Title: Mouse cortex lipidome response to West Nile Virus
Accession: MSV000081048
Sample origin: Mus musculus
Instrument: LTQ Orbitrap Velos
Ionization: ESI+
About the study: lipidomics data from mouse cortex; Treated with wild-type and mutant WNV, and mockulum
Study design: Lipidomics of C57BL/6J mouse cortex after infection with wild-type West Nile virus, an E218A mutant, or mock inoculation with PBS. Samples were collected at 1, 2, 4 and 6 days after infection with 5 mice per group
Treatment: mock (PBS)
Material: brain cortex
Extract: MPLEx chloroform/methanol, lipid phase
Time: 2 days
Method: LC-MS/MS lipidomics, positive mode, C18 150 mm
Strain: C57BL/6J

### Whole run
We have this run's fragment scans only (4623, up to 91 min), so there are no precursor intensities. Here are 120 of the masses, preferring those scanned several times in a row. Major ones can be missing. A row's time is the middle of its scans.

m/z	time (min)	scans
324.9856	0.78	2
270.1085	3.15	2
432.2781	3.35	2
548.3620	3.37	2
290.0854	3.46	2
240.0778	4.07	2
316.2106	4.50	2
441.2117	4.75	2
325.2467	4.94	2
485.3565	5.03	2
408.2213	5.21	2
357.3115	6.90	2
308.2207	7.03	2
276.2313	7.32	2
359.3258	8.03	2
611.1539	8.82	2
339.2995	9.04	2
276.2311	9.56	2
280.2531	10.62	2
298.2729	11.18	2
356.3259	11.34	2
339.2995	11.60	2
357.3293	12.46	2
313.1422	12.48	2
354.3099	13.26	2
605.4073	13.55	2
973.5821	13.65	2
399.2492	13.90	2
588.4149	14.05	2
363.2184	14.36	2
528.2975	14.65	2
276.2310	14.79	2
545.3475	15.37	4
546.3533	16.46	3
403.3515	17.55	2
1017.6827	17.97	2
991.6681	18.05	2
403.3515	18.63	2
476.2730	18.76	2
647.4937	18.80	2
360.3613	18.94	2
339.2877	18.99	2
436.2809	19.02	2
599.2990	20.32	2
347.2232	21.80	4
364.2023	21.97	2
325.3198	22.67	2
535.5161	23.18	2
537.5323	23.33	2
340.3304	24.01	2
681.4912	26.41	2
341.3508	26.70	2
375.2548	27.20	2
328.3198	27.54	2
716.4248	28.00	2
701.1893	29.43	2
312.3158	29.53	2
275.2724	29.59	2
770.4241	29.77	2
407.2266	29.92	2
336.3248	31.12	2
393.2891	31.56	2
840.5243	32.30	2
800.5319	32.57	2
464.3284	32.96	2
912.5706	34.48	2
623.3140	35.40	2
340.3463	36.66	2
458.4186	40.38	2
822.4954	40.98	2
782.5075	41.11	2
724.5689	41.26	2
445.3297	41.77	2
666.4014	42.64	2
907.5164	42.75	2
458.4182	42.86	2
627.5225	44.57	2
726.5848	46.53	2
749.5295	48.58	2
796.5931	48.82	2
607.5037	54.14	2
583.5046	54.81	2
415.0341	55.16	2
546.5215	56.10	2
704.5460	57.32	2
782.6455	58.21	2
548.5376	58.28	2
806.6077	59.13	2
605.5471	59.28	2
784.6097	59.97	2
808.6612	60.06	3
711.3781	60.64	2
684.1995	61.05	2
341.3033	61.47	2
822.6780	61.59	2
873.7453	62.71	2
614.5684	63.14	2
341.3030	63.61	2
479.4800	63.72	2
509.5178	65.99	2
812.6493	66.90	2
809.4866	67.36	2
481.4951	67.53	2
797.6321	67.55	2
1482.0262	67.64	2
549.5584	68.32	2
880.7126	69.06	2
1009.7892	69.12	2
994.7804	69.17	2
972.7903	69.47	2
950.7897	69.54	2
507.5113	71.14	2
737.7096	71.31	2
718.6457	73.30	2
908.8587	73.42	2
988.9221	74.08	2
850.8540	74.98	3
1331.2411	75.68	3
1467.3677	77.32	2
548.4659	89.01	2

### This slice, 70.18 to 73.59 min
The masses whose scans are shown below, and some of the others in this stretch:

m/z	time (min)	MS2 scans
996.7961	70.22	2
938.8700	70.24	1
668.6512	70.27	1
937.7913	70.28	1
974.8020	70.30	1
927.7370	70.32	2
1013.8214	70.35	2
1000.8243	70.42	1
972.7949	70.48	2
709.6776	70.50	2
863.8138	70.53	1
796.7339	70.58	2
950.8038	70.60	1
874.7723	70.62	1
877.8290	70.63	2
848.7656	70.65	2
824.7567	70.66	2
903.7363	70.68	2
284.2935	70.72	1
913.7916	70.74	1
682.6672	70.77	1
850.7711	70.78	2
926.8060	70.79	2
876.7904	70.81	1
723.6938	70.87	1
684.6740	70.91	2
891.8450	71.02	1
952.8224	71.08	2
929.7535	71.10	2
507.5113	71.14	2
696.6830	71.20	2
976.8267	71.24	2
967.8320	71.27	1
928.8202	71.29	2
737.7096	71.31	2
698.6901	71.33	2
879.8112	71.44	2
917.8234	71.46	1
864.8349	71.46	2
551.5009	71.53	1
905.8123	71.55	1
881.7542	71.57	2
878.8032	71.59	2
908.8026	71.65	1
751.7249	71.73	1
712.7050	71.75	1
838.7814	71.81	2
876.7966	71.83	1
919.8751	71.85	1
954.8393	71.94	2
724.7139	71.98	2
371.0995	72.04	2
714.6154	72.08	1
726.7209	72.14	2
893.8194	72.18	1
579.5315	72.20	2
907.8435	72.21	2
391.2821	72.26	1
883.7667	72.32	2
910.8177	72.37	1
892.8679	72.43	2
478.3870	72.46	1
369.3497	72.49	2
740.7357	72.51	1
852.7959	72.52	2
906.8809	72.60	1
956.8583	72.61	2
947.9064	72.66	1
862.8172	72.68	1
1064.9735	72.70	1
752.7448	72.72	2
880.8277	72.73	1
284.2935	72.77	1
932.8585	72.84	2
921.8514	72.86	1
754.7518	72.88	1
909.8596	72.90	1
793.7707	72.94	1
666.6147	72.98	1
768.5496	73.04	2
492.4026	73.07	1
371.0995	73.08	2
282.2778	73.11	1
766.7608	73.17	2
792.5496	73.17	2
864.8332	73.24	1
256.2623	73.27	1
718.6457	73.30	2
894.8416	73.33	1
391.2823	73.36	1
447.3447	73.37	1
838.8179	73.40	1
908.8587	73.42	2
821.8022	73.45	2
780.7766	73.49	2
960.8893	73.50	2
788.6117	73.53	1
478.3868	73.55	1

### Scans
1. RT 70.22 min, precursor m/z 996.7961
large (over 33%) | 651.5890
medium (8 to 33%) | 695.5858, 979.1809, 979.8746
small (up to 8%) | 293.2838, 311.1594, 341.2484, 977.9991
Ion formula probably C65H106NO6+.
Peak formulas, by exact mass:
- 341.2484 = C23H33O2+
- 651.5890 = C41H79O5+

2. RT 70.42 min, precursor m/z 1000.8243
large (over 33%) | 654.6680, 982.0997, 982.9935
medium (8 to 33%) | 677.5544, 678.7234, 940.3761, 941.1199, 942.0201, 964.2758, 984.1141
Ion formula probably C65H110NO6+. This scan alone may not settle the call.

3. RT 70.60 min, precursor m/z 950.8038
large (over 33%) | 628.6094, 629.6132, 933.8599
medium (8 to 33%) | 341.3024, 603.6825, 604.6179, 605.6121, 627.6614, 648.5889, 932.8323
Ion formula probably C61H106NO6+. What was isolated is the M+2 isotope of that ion.

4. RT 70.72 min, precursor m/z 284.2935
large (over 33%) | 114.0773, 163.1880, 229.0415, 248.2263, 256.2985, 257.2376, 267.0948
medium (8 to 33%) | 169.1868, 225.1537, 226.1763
The ion is C18H38NO+.

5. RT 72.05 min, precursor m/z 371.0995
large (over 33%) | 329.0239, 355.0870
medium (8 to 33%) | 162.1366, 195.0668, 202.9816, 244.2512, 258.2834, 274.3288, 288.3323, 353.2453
Likely siloxane background ion. This scan alone may not settle the call.

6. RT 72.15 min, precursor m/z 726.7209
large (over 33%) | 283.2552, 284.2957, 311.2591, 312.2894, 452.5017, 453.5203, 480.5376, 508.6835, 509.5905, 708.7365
Ion formula probably C46H94NO4+. What was isolated is the M+2 isotope of that ion.

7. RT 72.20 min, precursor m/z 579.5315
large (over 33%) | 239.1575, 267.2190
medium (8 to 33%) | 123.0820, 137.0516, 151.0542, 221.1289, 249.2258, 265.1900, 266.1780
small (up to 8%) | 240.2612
The ion is C37H71O4+. This scan alone may not settle the call.

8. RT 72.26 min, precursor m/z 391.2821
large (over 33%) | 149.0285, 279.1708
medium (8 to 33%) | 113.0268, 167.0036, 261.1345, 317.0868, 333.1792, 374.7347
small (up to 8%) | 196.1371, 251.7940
Ion formula probably C24H39O4+. This scan alone may not settle the call. Much of the strong signal is not assigned to this ion.

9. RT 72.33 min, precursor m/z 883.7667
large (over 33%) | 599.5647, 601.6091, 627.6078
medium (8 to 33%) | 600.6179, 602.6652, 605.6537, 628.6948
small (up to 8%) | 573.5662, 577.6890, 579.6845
The ion is C55H104NaO6+. This scan alone may not settle the call.

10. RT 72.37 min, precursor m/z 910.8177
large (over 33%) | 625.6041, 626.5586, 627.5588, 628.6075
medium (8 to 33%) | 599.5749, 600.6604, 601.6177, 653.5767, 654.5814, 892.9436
Ion formula probably C59H108NO5+.

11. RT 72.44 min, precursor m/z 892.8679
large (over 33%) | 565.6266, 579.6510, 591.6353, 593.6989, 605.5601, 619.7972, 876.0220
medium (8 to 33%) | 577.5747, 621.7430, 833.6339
Ion formula probably C57H114NO5+. This scan alone may not settle the call.

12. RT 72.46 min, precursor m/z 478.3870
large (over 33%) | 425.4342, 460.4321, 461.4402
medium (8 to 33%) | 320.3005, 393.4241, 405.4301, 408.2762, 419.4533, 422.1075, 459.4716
Ion formula probably C29H52NO4+. This scan alone may not settle the call.

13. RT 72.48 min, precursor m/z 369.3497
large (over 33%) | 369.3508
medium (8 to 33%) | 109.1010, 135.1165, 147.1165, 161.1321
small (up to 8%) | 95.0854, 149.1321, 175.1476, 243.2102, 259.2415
The ion is C27H45+. Likely class: Steroids and steroid derivatives.
Peak formulas, by exact mass:
- 95.0854 = C7H11+
- 109.1010 = C8H13+
- 135.1165 = C10H15+
- 147.1165 = C11H15+
- 149.1321 = C11H17+
- 161.1321 = C12H17+
- 175.1476 = C13H19+
- 243.2102 = C18H27+
- 259.2415 = C19H31+
- 369.3508 = C27H45+ precursor

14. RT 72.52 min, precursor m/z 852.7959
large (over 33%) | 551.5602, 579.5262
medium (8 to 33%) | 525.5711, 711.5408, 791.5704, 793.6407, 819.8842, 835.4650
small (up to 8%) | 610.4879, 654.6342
Ion formula probably C53H106NO6+.

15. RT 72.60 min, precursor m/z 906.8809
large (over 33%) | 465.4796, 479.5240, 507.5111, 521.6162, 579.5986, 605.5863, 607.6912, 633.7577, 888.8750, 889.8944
Ion formula probably C58H116NO5+.

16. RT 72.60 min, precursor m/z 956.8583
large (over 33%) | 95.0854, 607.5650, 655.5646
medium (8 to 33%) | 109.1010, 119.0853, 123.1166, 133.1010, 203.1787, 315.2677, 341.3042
triacylglycerol; TG 58:4; C61H110O6; [M+NH4]+.
Peak formulas, by exact mass:
- 95.0854 = C7H11+
- 109.1010 = C8H13+
- 119.0853 = C9H11+
- 123.1166 = C9H15+
- 133.1010 = C10H13+
- 203.1787 = C15H23+
- 315.2677 = C22H35O+
- 341.3042 = C21H41O3+
- 607.5650 = C39H75O4+
- 655.5646 = C43H75O4+

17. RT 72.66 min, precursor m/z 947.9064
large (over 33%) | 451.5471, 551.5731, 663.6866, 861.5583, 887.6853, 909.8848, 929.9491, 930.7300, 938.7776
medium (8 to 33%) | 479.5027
Ion formula probably C60H119N2O5+. This ion alone may not settle the call.

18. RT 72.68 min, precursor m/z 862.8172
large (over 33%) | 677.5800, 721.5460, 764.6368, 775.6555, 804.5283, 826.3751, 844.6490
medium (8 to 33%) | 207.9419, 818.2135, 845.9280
Ion formula probably C55H108NO5+. This scan alone may not settle the call. Much of the strong signal is not assigned to this ion.

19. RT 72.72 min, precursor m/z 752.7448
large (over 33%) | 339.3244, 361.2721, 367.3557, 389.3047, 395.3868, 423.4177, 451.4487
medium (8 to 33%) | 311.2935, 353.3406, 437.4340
Ion formula probably C48H98NO4+.
Peak formulas, by exact mass:
- 311.2935 = C20H39O2+
- 339.3244 = C22H43O2+
- 353.3406 = C23H45O2+
- 367.3557 = C24H47O2+
- 395.3868 = C26H51O2+
- 423.4177 = C28H55O2+
- 437.4340 = C29H57O2+
- 451.4487 = C30H59O2+

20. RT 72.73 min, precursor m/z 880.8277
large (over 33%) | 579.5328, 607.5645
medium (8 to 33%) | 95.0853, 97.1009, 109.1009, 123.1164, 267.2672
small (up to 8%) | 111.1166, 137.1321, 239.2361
triacylglycerol; TG 52:0; C55H106O6; [M+NH4]+.
Peak formulas, by exact mass:
- 95.0853 = C7H11+
- 97.1009 = C7H13+
- 109.1009 = C8H13+
- 111.1166 = C8H15+
- 123.1164 = C9H15+
- 137.1321 = C10H17+
- 239.2361 = C16H31O+
- 267.2672 = C18H35O+
- 579.5328 = C37H71O4+
- 607.5645 = C39H75O4+

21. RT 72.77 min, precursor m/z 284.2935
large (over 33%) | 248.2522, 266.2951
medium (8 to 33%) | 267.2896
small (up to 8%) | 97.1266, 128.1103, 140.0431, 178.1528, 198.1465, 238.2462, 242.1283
Ion formula probably C18H38NO+.

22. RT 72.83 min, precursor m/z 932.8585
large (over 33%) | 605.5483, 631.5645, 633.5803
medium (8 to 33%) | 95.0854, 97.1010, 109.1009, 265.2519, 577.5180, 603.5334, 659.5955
Level 3: TG 56:2 | C59H110O6 | [M+NH4]+.
Peak formulas, by exact mass:
- 95.0854 = C7H11+
- 97.1010 = C7H13+
- 109.1009 = C8H13+
- 265.2519 = C18H33O+
- 577.5180 = C37H69O4+
- 603.5334 = C39H71O4+
- 605.5483 = C39H73O4+
- 631.5645 = C41H75O4+
- 633.5803 = C41H77O4+
- 659.5955 = C43H79O4+

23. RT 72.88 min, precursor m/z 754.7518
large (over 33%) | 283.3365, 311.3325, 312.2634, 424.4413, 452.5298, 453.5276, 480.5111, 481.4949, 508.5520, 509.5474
Ion formula probably C48H98NO4+. What was isolated is the M+2 isotope of that ion.

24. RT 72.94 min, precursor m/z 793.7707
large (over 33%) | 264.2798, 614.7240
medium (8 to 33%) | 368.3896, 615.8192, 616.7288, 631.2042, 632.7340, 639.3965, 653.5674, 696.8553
Ion formula probably C50H101N2O4+. This scan alone may not settle the call.

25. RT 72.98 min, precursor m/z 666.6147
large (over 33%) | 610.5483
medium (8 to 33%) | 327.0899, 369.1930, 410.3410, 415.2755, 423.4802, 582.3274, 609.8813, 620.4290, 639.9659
Ion formula probably C45H80NO2+. This scan alone may not settle the call.

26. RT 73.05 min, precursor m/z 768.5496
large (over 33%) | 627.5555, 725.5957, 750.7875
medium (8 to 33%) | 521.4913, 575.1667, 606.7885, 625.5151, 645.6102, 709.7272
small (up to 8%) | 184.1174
Ion formula probably C43H79NO8P+.

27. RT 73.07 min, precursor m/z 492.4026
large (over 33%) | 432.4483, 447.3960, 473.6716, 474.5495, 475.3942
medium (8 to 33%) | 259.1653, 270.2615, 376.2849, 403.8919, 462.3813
Ion formula probably C30H54NO4+. This scan alone may not settle the call.

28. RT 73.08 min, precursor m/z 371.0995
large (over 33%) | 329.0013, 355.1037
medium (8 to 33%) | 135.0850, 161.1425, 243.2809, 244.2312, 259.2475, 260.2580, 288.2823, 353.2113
Likely siloxane background ion. This scan alone may not settle the call.

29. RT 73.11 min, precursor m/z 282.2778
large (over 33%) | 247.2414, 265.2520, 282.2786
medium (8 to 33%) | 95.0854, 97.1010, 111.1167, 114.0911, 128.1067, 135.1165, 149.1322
Tentatively the lipid FA 18:1 amide (C18H35NO, [M+H]+).
Peak formulas, by exact mass:
- 95.0854 = C7H11+
- 97.1010 = C7H13+
- 111.1167 = C8H15+
- 114.0911 = C6H12NO+
- 128.1067 = C7H14NO+
- 135.1165 = C10H15+
- 149.1322 = C11H17+
- 247.2414 = C18H31+ loss of H2O + NH3
- 265.2520 = C18H33O+ loss of NH3
- 282.2786 = C18H36NO+ precursor

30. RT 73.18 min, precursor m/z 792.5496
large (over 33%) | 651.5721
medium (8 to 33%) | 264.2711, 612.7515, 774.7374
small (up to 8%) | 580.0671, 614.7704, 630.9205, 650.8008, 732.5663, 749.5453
Likely the lipid PA 42:7 (C45H75O8P, [M+NH4]+).
Peak formulas, by exact mass:
- 651.5721 = C44H75O3+
- 749.5453 = C44H78O7P+ loss of HNCO

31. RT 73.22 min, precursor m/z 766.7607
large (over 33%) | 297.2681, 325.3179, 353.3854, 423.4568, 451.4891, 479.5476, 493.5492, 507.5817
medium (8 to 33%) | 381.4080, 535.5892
Ion formula probably C49H100NO4+. This scan alone may not settle the call.

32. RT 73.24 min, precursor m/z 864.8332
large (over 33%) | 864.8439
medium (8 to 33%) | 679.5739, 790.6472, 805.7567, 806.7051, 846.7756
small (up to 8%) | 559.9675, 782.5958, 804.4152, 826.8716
Ion formula probably C55H110NO5+. This scan alone may not settle the call.

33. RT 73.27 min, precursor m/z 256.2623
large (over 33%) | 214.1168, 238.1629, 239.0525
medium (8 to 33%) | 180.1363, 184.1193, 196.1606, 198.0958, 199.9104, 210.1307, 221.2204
Ion formula probably C16H34NO+.

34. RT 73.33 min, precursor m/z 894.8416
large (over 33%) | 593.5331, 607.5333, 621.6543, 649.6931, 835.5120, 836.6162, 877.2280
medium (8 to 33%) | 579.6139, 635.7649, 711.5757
Ion formula probably C56H112NO6+. This scan alone may not settle the call.

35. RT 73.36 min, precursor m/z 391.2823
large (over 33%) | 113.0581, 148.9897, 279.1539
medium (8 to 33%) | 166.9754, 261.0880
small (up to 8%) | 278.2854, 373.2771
Ion C24H39O4+, likely [M+H]+ of C24H38O4; structure open. Much of the strong signal is not assigned to this ion.

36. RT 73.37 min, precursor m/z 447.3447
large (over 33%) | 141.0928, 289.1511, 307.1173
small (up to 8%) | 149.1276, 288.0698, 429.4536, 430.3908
Ion formula probably C28H47O4+. This scan alone may not settle the call. Much of the strong signal is not assigned to this ion.

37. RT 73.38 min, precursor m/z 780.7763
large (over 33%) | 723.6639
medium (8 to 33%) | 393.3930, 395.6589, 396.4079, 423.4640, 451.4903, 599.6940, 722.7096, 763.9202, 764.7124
Ion formula probably C50H102NO4+. This scan alone may not settle the call. Much of the strong signal is not assigned to this ion.

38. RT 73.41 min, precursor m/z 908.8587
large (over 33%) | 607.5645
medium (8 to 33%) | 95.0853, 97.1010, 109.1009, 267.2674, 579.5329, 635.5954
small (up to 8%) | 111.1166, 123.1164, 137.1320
triacylglycerol; TG 54:0; C57H110O6; [M+NH4]+. Sum composition; the individual chains are not resolved.
Peak formulas, by exact mass:
- 95.0853 = C7H11+
- 97.1010 = C7H13+
- 109.1009 = C8H13+
- 111.1166 = C8H15+
- 123.1164 = C9H15+
- 137.1320 = C10H17+
- 267.2674 = C18H35O+
- 579.5329 = C37H71O4+
- 607.5645 = C39H75O4+
- 635.5954 = C41H79O4+

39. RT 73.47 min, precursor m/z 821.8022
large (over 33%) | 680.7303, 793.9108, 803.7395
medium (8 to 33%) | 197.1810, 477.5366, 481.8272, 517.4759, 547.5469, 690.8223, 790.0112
Ion formula probably C52H105N2O4+. This ion alone may not settle the call.

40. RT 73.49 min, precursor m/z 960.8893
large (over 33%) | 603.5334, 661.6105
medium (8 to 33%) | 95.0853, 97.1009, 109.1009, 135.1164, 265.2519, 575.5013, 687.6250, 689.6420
Lipid: TG 58:2 (C61H114O6, [M+NH4]+). Only the total of carbons and double bonds is known.
Peak formulas, by exact mass:
- 95.0853 = C7H11+
- 97.1009 = C7H13+
- 109.1009 = C8H13+
- 135.1164 = C10H15+
- 265.2519 = C18H33O+
- 575.5013 = C37H67O4+
- 603.5334 = C39H71O4+
- 661.6105 = C43H81O4+
- 687.6250 = C45H83O4+
- 689.6420 = C45H85O4+

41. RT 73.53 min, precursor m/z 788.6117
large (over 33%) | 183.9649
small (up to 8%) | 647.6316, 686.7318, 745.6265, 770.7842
Ion formula probably C44H87NO8P+.

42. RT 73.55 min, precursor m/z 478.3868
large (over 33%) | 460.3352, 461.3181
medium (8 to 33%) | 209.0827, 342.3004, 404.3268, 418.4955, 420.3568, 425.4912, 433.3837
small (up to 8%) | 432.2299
Ion formula probably C29H52NO4+.

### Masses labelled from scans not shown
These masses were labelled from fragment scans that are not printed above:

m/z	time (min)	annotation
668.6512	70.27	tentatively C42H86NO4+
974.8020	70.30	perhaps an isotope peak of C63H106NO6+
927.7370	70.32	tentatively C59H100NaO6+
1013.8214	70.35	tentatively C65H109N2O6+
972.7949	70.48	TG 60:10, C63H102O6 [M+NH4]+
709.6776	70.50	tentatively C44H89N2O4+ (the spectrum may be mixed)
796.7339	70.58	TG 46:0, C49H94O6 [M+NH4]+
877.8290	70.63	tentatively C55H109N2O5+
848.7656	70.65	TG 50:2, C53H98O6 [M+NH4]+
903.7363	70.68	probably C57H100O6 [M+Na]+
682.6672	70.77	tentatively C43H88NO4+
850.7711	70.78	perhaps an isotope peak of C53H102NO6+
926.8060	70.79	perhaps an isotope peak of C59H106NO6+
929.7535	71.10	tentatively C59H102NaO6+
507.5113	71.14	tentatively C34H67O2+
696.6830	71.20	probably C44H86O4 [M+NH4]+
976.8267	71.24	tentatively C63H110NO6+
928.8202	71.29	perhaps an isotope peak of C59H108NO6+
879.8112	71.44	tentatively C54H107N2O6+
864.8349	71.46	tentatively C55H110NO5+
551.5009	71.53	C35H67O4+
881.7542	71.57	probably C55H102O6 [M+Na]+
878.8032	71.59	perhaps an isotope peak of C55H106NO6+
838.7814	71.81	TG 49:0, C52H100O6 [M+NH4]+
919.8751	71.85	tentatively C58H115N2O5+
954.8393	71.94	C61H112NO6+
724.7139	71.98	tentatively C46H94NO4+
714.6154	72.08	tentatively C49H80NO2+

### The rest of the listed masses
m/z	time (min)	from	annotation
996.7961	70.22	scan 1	tentatively C65H106NO6+
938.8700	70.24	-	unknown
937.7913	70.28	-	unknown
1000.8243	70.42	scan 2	tentatively C65H110NO6+
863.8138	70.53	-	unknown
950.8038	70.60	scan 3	perhaps an isotope peak of C61H106NO6+
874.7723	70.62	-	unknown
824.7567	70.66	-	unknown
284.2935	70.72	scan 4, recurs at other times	probably C18H38NO+ (perhaps background, or a peak's tail)
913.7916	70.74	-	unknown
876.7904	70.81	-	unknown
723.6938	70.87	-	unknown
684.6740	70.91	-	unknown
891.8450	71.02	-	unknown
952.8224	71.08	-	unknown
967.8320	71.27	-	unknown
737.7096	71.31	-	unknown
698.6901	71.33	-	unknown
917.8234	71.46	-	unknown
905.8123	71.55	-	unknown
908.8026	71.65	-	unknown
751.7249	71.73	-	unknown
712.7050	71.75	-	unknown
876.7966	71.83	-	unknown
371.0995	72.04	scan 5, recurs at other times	probably a siloxane background ion (perhaps background, or a peak's tail)
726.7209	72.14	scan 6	perhaps an isotope peak of C46H94NO4+
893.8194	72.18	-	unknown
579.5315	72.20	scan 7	probably C37H71O4+
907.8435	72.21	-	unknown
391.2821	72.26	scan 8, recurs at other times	tentatively C24H39O4+ (the spectrum may be mixed) (perhaps background, or a peak's tail)
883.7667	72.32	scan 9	probably C55H104NaO6+
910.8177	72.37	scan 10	tentatively C59H108NO5+
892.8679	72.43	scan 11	tentatively C57H114NO5+
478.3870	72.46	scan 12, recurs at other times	tentatively C29H52NO4+ (perhaps background, or a peak's tail)
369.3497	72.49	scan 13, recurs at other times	C27H45+ (perhaps background, or a peak's tail)
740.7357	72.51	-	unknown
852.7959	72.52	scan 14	tentatively C53H106NO6+
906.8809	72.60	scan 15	tentatively C58H116NO5+
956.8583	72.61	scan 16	TG 58:4, C61H110O6 [M+NH4]+
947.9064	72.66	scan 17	tentatively C60H119N2O5+
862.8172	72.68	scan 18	tentatively C55H108NO5+ (the spectrum may be mixed)
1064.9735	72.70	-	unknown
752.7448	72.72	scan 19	tentatively C48H98NO4+
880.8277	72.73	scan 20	TG 52:0, C55H106O6 [M+NH4]+
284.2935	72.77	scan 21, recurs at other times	tentatively C18H38NO+ (perhaps background, or a peak's tail)
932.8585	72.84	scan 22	TG 56:2, C59H110O6 [M+NH4]+
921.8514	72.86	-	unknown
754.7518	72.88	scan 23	perhaps an isotope peak of C48H98NO4+
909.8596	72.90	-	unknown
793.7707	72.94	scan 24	tentatively C50H101N2O4+
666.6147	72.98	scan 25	tentatively C45H80NO2+
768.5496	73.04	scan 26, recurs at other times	tentatively C43H79NO8P+ (perhaps background, or a peak's tail)
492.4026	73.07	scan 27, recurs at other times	tentatively C30H54NO4+ (perhaps background, or a peak's tail)
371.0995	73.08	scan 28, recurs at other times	probably a siloxane background ion (perhaps background, or a peak's tail)
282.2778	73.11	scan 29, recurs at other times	tentatively FA 18:1 amide, C18H35NO [M+H]+, usually a lab contaminant (perhaps background, or a peak's tail)
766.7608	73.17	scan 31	tentatively C49H100NO4+
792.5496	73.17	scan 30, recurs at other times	likely PA 42:7, C45H75O8P [M+NH4]+ (perhaps background, or a peak's tail)
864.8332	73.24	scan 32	tentatively C55H110NO5+
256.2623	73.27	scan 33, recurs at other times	tentatively C16H34NO+ (perhaps background, or a peak's tail)
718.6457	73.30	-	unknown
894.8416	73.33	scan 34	tentatively C56H112NO6+
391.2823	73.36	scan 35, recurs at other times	probably C24H38O4 [M+H]+ (the spectrum may be mixed) (perhaps background, or a peak's tail)
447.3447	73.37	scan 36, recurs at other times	tentatively C28H47O4+ (the spectrum may be mixed) (perhaps background, or a peak's tail)
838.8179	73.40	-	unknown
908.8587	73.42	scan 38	TG 54:0, C57H110O6 [M+NH4]+
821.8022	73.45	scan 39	tentatively C52H105N2O4+
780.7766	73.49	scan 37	tentatively C50H102NO4+ (the spectrum may be mixed)
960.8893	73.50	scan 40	TG 58:2, C61H114O6 [M+NH4]+
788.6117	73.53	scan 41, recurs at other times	tentatively C44H87NO8P+ (perhaps background, or a peak's tail)
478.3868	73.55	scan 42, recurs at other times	tentatively C29H52NO4+ (perhaps background, or a peak's tail)